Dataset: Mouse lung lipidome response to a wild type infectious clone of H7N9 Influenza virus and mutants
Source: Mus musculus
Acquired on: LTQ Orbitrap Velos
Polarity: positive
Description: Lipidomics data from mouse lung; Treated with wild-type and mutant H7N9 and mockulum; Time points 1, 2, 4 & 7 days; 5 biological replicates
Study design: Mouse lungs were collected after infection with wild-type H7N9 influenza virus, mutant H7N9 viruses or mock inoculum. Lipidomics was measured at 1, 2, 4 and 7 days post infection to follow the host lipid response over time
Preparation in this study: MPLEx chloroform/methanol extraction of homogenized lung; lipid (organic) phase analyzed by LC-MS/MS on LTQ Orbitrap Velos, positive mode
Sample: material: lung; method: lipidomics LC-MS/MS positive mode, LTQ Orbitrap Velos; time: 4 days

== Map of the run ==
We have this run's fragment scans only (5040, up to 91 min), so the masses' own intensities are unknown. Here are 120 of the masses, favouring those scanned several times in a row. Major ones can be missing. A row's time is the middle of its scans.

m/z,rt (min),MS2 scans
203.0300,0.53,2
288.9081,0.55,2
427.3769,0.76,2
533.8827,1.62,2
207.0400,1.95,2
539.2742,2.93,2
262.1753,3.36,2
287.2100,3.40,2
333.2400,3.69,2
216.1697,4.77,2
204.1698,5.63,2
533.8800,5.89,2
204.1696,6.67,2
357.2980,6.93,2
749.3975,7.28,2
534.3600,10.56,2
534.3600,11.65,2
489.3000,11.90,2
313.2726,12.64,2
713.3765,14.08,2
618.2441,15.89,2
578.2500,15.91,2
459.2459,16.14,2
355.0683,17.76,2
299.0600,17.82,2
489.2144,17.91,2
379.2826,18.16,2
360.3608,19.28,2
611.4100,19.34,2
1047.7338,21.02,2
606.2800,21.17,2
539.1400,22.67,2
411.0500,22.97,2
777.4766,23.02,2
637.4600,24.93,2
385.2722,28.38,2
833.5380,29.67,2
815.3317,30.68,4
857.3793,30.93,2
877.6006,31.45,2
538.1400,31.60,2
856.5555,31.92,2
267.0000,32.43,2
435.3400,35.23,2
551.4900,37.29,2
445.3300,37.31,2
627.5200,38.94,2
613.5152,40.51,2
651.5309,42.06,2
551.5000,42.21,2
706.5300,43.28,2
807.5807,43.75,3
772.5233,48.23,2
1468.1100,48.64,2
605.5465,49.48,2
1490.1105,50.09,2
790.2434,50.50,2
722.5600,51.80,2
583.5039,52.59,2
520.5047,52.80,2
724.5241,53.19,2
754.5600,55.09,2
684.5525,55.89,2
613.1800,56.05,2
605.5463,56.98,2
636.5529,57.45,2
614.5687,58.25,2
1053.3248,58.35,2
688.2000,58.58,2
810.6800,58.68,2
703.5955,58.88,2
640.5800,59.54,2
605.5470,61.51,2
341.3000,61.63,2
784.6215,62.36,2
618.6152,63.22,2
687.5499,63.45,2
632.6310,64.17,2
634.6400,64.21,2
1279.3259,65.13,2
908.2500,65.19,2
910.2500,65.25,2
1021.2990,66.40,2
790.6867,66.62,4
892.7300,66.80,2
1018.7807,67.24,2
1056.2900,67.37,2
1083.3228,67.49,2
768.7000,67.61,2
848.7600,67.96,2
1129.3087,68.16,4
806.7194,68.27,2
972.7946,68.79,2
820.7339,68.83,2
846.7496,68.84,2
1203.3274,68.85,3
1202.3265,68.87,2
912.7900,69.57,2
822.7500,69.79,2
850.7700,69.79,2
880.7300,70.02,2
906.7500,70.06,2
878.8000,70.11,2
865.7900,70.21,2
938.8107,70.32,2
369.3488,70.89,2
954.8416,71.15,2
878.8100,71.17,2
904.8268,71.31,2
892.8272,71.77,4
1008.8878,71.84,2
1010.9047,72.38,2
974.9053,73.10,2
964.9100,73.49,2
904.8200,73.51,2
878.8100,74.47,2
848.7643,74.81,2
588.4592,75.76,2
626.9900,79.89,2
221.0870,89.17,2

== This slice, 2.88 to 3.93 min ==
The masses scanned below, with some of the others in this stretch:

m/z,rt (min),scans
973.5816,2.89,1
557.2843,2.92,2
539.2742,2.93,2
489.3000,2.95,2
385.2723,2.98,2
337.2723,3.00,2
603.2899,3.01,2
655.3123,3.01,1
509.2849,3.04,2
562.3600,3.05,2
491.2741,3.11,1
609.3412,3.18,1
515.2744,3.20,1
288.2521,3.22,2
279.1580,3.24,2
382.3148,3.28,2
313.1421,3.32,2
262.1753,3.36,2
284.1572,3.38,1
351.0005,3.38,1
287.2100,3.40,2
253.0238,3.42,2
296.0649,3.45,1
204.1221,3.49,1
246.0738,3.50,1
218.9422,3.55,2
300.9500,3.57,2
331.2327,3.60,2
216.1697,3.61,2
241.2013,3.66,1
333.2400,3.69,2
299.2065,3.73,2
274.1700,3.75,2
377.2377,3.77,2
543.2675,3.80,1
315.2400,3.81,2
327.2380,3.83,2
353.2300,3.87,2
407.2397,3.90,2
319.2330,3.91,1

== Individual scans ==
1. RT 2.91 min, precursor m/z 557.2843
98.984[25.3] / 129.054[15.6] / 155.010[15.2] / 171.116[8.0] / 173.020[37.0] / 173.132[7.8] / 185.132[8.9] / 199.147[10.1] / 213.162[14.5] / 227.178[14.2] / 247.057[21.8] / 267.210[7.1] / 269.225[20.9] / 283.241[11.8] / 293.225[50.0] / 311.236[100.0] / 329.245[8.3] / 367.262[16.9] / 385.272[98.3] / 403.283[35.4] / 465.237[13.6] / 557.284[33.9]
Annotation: Probably LPG 22:6, C28H45O9P, as [M+H]+.
Fragment ions:
- 98.984 H4O4P+
- 129.054 C6H9O3+
- 155.010 C3H8O5P+
- 171.116 C13H15+
- 173.020 C3H10O6P+
- 173.132 C13H17+
- 185.132 C14H17+
- 199.147 C15H19+
- 213.162 C16H21+
- 227.178 C17H23+
- 247.057 C6H16O8P+
- 267.210 C20H27+
- 269.225 C20H29+
- 283.241 C21H31+
- 293.225 C22H29+
- 311.236 C22H31O+
- 329.245 C22H33O2+
- 367.262 C25H35O2+
- 385.272 C25H37O3+ loss of C3H9O6P
- 403.283 C25H39O4+ loss of C3H7O5P
- 465.237 C25H38O6P+ loss of C3H8O3
- 557.284 precursor

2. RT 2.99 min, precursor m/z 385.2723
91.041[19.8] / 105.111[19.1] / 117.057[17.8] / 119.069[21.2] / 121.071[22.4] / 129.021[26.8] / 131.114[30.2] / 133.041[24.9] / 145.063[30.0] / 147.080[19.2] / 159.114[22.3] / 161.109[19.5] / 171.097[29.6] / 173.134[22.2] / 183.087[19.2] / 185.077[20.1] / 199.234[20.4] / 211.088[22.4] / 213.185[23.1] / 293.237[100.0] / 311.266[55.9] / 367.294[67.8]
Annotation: Ion formula C25H37O3+; adduct and structure open. A better scan would help confirm this. Much of the strong signal is not assigned to this ion.

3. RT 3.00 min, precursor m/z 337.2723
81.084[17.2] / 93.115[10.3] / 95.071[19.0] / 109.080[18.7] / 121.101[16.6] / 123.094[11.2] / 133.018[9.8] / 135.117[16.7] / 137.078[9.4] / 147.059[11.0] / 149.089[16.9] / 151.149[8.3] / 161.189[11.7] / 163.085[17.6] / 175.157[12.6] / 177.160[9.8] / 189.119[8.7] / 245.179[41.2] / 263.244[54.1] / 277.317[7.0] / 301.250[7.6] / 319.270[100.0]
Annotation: Tentative composition C21H37O3+. Much of the strong signal is not assigned to this ion.

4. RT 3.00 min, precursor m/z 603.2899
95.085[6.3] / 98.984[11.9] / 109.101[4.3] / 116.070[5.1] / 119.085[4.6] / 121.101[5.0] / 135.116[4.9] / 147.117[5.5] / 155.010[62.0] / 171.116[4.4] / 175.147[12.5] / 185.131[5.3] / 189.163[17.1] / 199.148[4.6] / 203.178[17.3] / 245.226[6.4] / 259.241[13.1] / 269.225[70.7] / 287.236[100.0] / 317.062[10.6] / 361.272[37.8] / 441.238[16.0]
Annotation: Tentative composition C29H48O11P+.
Fragment ions:
- 95.085 C7H11+
- 98.984 H4O4P+
- 109.101 C8H13+
- 119.085 C9H11+
- 121.101 C9H13+
- 135.116 C10H15+
- 147.117 C11H15+
- 155.010 C3H8O5P+
- 171.116 C13H15+
- 175.147 C13H19+
- 185.131 C14H17+
- 189.163 C14H21+
- 199.148 C15H19+
- 203.178 C15H23+
- 245.226 C18H29+
- 259.241 C19H31+
- 269.225 C20H29+
- 287.236 C20H31O+
- 317.062 C9H18O10P+
- 361.272 C23H37O3+
- 441.238 C23H38O6P+ loss of C6H10O5

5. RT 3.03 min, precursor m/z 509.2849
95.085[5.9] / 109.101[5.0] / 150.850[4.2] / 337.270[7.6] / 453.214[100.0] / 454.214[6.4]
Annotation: By mass alone: 109.101 C8H13+, 95.085 C7H11+. No formula scored well. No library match.

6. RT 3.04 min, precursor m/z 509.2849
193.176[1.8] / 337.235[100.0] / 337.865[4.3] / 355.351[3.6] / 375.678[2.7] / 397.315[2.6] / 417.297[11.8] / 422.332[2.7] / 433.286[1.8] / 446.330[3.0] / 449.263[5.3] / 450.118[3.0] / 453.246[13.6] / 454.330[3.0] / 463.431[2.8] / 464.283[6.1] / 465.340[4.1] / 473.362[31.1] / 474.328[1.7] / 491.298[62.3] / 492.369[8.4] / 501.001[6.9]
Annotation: Tentative composition C29H42NaO6+.

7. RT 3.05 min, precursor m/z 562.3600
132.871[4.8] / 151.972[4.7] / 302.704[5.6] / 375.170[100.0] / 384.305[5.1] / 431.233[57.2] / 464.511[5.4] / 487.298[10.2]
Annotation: Tentative formulas, best first: C34H48N3O4+ 0.09. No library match.

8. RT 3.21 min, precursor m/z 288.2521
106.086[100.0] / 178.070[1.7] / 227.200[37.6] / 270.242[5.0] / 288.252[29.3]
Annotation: [M+H]+ of C16H33NO3; probably Lauryl diethanolamide, CCCCCCCCCCCC(=O)N(CCO)CCO or a near isomer. Likely class: Fatty Acyls.
Chance of each structure for C16H33NO3 [M+H]+:
- 43% Lauryl diethanolamide, CCCCCCCCCCCC(=O)N(CCO)CCO
- 57% something else
Fragment ions:
- 106.086 C4H12NO2+ loss of C12H22O
- 227.200 C14H27O2+ loss of C2H7NO
- 270.242 C16H32NO2+ loss of H2O
- 288.252 precursor

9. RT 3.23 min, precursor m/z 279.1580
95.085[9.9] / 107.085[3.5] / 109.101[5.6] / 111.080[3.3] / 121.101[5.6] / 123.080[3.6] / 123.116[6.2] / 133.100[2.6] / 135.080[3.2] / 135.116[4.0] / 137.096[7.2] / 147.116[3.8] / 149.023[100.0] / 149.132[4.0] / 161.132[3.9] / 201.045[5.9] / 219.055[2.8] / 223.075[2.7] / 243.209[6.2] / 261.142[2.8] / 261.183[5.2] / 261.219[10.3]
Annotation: Likely formula C16H22O4 ([M+H]+, ion C16H23O4+).
Fragment ions:
- 95.085 C7H11+ loss of C9H12O4
- 109.101 C8H13+ loss of C8H10O4
- 121.101 C9H13+ loss of C7H10O4
- 123.116 C9H15+ loss of C7H8O4
- 137.096 C9H13O+ loss of C7H10O3
- 149.023 C8H5O3+ loss of C8H18O
- 149.132 C11H17+ loss of C5H6O4

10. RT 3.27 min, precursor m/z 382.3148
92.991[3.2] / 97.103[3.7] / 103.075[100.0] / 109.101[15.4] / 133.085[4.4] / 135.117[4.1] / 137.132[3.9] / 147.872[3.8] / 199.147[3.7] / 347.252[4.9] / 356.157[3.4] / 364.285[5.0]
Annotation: By mass alone: 109.101 C8H13+, 103.075 C5H11O2+. No formula scored well. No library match.

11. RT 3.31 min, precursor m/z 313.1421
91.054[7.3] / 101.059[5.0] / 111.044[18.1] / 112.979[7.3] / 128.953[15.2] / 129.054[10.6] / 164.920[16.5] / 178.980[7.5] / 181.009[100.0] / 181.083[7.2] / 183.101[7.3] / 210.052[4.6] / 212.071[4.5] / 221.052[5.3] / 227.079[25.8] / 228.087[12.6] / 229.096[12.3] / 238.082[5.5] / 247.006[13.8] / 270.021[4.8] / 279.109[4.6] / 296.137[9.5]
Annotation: Tentative composition C19H21O4+. The call may need more than this one scan.

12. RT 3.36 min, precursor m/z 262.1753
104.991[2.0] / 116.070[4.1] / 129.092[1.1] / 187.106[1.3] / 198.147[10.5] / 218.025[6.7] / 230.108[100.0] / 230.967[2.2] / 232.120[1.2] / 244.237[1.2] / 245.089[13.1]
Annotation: Tentative composition C11H24N3O4+. A better scan would help confirm this. Much of the strong signal is not assigned to this ion.

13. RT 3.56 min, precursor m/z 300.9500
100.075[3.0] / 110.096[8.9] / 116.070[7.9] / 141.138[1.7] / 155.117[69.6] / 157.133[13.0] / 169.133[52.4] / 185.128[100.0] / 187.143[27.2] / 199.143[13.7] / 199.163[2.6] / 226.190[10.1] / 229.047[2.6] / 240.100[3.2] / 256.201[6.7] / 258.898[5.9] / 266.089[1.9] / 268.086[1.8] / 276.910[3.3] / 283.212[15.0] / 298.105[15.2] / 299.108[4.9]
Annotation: No formula scored well. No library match.

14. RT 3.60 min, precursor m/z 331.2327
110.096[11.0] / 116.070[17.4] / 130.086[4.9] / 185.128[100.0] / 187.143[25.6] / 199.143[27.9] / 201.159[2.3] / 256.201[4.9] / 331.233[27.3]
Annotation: Tentative formulas, best first: C15H31N4O4+ 0.75. If right, neutral C15H30N4O4, [M+H]+. If C15H31N4O4+: assigned ions: 256.201 C13H26N3O2+, 199.143 C10H19N2O2+, 187.143 C9H19N2O2+, 185.128 C9H17N2O2+, 130.086 C6H12NO2+, 116.070 C5H10NO2+, 110.096 C7H12N+. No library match.

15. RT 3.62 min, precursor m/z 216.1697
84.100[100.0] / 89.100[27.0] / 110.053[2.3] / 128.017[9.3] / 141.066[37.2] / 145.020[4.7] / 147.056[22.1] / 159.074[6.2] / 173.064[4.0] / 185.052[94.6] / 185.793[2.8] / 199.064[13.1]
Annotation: Ion formula C10H22N3O2+; adduct and structure open. A better scan would help confirm this. Much of the strong signal is not assigned to this ion.

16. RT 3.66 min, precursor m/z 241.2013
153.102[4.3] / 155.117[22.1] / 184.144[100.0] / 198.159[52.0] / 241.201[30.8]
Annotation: Tentative composition C12H25N4O+.
Fragment ions:
- 153.102 C8H13N2O+ loss of C4H12N2
- 155.117 C8H15N2O+ loss of C4H10N2
- 184.144 C9H18N3O+ loss of C3H7N
- 198.159 C10H20N3O+ loss of C2H5N
- 241.201 precursor

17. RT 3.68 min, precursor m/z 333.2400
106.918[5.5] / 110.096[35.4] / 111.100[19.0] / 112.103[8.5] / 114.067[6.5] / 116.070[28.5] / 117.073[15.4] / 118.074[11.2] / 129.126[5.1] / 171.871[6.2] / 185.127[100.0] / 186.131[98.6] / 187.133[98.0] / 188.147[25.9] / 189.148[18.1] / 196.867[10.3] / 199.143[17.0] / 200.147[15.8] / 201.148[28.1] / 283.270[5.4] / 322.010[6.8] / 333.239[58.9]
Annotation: By mass alone: 116.070 C5H10NO2+, 110.096 C7H12N+. No formula scored well. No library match.

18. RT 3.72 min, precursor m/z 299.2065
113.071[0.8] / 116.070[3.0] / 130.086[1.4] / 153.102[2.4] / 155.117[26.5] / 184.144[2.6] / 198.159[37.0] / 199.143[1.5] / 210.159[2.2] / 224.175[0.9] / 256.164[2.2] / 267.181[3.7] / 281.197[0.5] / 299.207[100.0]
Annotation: Precursor loses CH4O to 267.181. Tentative formulas, best first: C14H27N4O3+ 0.89. If right, neutral C14H26N4O3, [M+H]+. If C14H27N4O3+: assigned product ions: 267.181 C13H23N4O2+, 256.164 C12H22N3O3+, 210.159 C11H20N3O+, 198.159 C10H20N3O+, 184.144 C9H18N3O+, 155.117 C8H15N2O+, 153.102 C8H13N2O+, 116.070 C5H10NO2+. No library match.

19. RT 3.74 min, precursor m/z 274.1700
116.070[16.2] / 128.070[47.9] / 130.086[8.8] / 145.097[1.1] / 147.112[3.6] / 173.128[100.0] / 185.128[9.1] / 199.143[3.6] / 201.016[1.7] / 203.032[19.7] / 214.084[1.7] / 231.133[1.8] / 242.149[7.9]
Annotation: No formula scored well. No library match.

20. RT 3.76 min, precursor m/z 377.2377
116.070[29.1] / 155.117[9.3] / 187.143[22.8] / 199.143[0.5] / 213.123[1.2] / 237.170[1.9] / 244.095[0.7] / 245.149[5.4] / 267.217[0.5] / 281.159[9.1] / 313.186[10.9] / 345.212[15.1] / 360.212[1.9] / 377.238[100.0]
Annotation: [M+H]+ of C16H32N4O6; best candidate, uncertain: COC(=O)NCCCNCCCCN(CCCNC(=O)OC)C(=O)OC.
Chance of each structure for C16H32N4O6 [M+H]+:
- 70% COC(=O)NCCCNCCCCN(CCCNC(=O)OC)C(=O)OC
- 30% something else
Fragment ions:
- 116.070 C5H10NO2+
- 155.117 C8H15N2O+
- 187.143 C9H19N2O2+ loss of C7H14N2O4
- 245.149 C11H21N2O4+ loss of C5H12N2O2
- 281.159 C13H21N4O3+
- 313.186 C14H25N4O4+
- 345.212 C15H29N4O5+ loss of CH4O
- 360.212 C16H30N3O6+ loss of NH3
- 377.238 precursor

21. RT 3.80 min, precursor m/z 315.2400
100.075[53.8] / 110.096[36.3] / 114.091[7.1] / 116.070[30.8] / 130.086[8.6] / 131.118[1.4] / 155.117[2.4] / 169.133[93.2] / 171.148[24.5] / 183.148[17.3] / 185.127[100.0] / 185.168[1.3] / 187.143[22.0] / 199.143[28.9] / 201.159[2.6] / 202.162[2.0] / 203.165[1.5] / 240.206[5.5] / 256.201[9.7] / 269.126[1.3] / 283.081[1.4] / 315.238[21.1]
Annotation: By mass alone: 130.086 C6H12NO2+, 116.070 C5H10NO2+, 114.091 C6H12NO+, 110.096 C7H12N+, 100.075 C5H10NO+. No formula scored well. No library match.

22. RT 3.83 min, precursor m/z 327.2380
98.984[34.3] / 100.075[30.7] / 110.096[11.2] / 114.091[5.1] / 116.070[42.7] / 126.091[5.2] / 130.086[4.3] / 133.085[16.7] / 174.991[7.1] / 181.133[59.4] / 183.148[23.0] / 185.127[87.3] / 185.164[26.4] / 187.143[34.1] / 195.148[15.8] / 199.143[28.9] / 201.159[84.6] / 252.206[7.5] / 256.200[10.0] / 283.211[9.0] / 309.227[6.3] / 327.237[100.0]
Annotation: Tentative formulas, best first: C16H31N4O3+ 0.67. If right, neutral C16H30N4O3, [M+H]+. If C16H31N4O3+: peaks explained: 309.227 C16H29N4O2+, 283.211 C14H27N4O2+, 256.200 C13H26N3O2+, 252.206 C14H26N3O+, 201.159 C10H21N2O2+, 199.143 C10H19N2O2+, 195.148 C11H19N2O+, 187.143 C9H19N2O2+, 185.164 C10H21N2O+, 185.127 C9H17N2O2+, 183.148 C10H19N2O+, 181.133 C10H17N2O+, 130.086 C6H12NO2+, 126.091 C7H12NO+, 116.070 C5H10NO2+, 114.091 C6H12NO+, 110.096 C7H12N+, 100.075 C5H10NO+. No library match.

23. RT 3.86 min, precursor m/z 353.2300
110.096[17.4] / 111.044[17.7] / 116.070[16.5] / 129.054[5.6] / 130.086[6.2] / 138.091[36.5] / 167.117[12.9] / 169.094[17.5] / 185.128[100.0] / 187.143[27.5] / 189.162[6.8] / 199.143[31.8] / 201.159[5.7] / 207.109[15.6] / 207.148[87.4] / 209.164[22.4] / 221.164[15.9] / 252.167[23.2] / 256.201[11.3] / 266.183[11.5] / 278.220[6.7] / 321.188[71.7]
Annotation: Tentative composition C20H33O5+. A better scan would help confirm this.

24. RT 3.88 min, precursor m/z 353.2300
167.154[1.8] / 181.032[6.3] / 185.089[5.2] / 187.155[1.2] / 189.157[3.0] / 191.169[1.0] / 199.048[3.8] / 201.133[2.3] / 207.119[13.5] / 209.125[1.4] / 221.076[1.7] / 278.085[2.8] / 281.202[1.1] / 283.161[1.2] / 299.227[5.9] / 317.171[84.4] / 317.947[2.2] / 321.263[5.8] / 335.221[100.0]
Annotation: Ion formula C20H33O5+; adduct and structure open.
Fragment ions:
- 335.221 C20H31O4+ loss of H2O

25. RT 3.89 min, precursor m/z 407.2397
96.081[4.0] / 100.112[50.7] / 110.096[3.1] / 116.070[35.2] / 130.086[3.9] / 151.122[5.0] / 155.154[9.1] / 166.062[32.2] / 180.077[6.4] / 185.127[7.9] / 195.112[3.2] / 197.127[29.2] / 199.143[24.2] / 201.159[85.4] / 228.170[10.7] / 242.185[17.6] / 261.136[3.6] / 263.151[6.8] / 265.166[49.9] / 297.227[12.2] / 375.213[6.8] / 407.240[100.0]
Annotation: By mass alone: 155.154 C9H19N2+, 151.122 C9H15N2+, 116.070 C5H10NO2+, 100.112 C6H14N+. No formula scored well. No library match.

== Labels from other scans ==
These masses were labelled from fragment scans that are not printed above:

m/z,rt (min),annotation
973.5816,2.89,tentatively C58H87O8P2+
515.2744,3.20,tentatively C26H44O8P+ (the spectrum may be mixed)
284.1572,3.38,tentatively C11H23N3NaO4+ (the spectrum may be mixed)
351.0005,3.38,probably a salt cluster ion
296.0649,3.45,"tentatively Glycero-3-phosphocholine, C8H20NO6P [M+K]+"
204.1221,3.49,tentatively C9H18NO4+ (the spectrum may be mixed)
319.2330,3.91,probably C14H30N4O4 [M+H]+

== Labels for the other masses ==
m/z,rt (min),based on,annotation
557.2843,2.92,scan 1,"likely LPG 22:6, C28H45O9P [M+H]+"
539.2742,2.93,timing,probably [M+H-H2O]+ of the molecule that gives 557.2843 (likely LPG 22:6)
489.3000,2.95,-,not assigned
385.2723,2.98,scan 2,probably C25H37O3+ (the spectrum may be mixed)
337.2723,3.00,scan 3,tentatively C21H37O3+ (the spectrum may be mixed)
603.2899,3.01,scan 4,tentatively C29H48O11P+
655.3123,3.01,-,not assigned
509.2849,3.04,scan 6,tentatively C29H42NaO6+
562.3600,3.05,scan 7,not assigned
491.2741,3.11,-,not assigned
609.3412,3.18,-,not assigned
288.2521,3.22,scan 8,"likely Lauryl diethanolamide or an isomer, C16H33NO3 [M+H]+, usually a lab contaminant"
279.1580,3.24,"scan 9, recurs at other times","probably C16H22O4 [M+H]+ (perhaps background, or a peak's tail)"
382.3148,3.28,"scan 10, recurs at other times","not assigned (perhaps background, or a peak's tail)"
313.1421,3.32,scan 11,tentatively C19H21O4+
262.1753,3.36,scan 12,tentatively C11H24N3O4+ (the spectrum may be mixed)
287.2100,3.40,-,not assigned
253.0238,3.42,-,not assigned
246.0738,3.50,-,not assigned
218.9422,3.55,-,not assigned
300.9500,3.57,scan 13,not assigned
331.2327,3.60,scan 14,not assigned
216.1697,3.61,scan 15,probably C10H22N3O2+ (the spectrum may be mixed)
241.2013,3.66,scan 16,tentatively C12H25N4O+
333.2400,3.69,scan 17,not assigned
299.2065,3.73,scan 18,not assigned
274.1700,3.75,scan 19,not assigned
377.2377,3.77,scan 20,"tentatively COC(=O)NCCCNCCCCN(CCCNC(=O)OC)C(=O)OC, C16H32N4O6 [M+H]+"
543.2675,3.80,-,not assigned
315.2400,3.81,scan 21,not assigned
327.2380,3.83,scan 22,not assigned
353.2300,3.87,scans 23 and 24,tentatively C20H33O5+
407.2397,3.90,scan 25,not assigned

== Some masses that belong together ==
- At 2.92 min, 2 masses probably come from one molecule, likely LPG 22:6 (C28H45O9P): 557.2843 [M+H]+ and 539.2742 [M+H-H2O]+.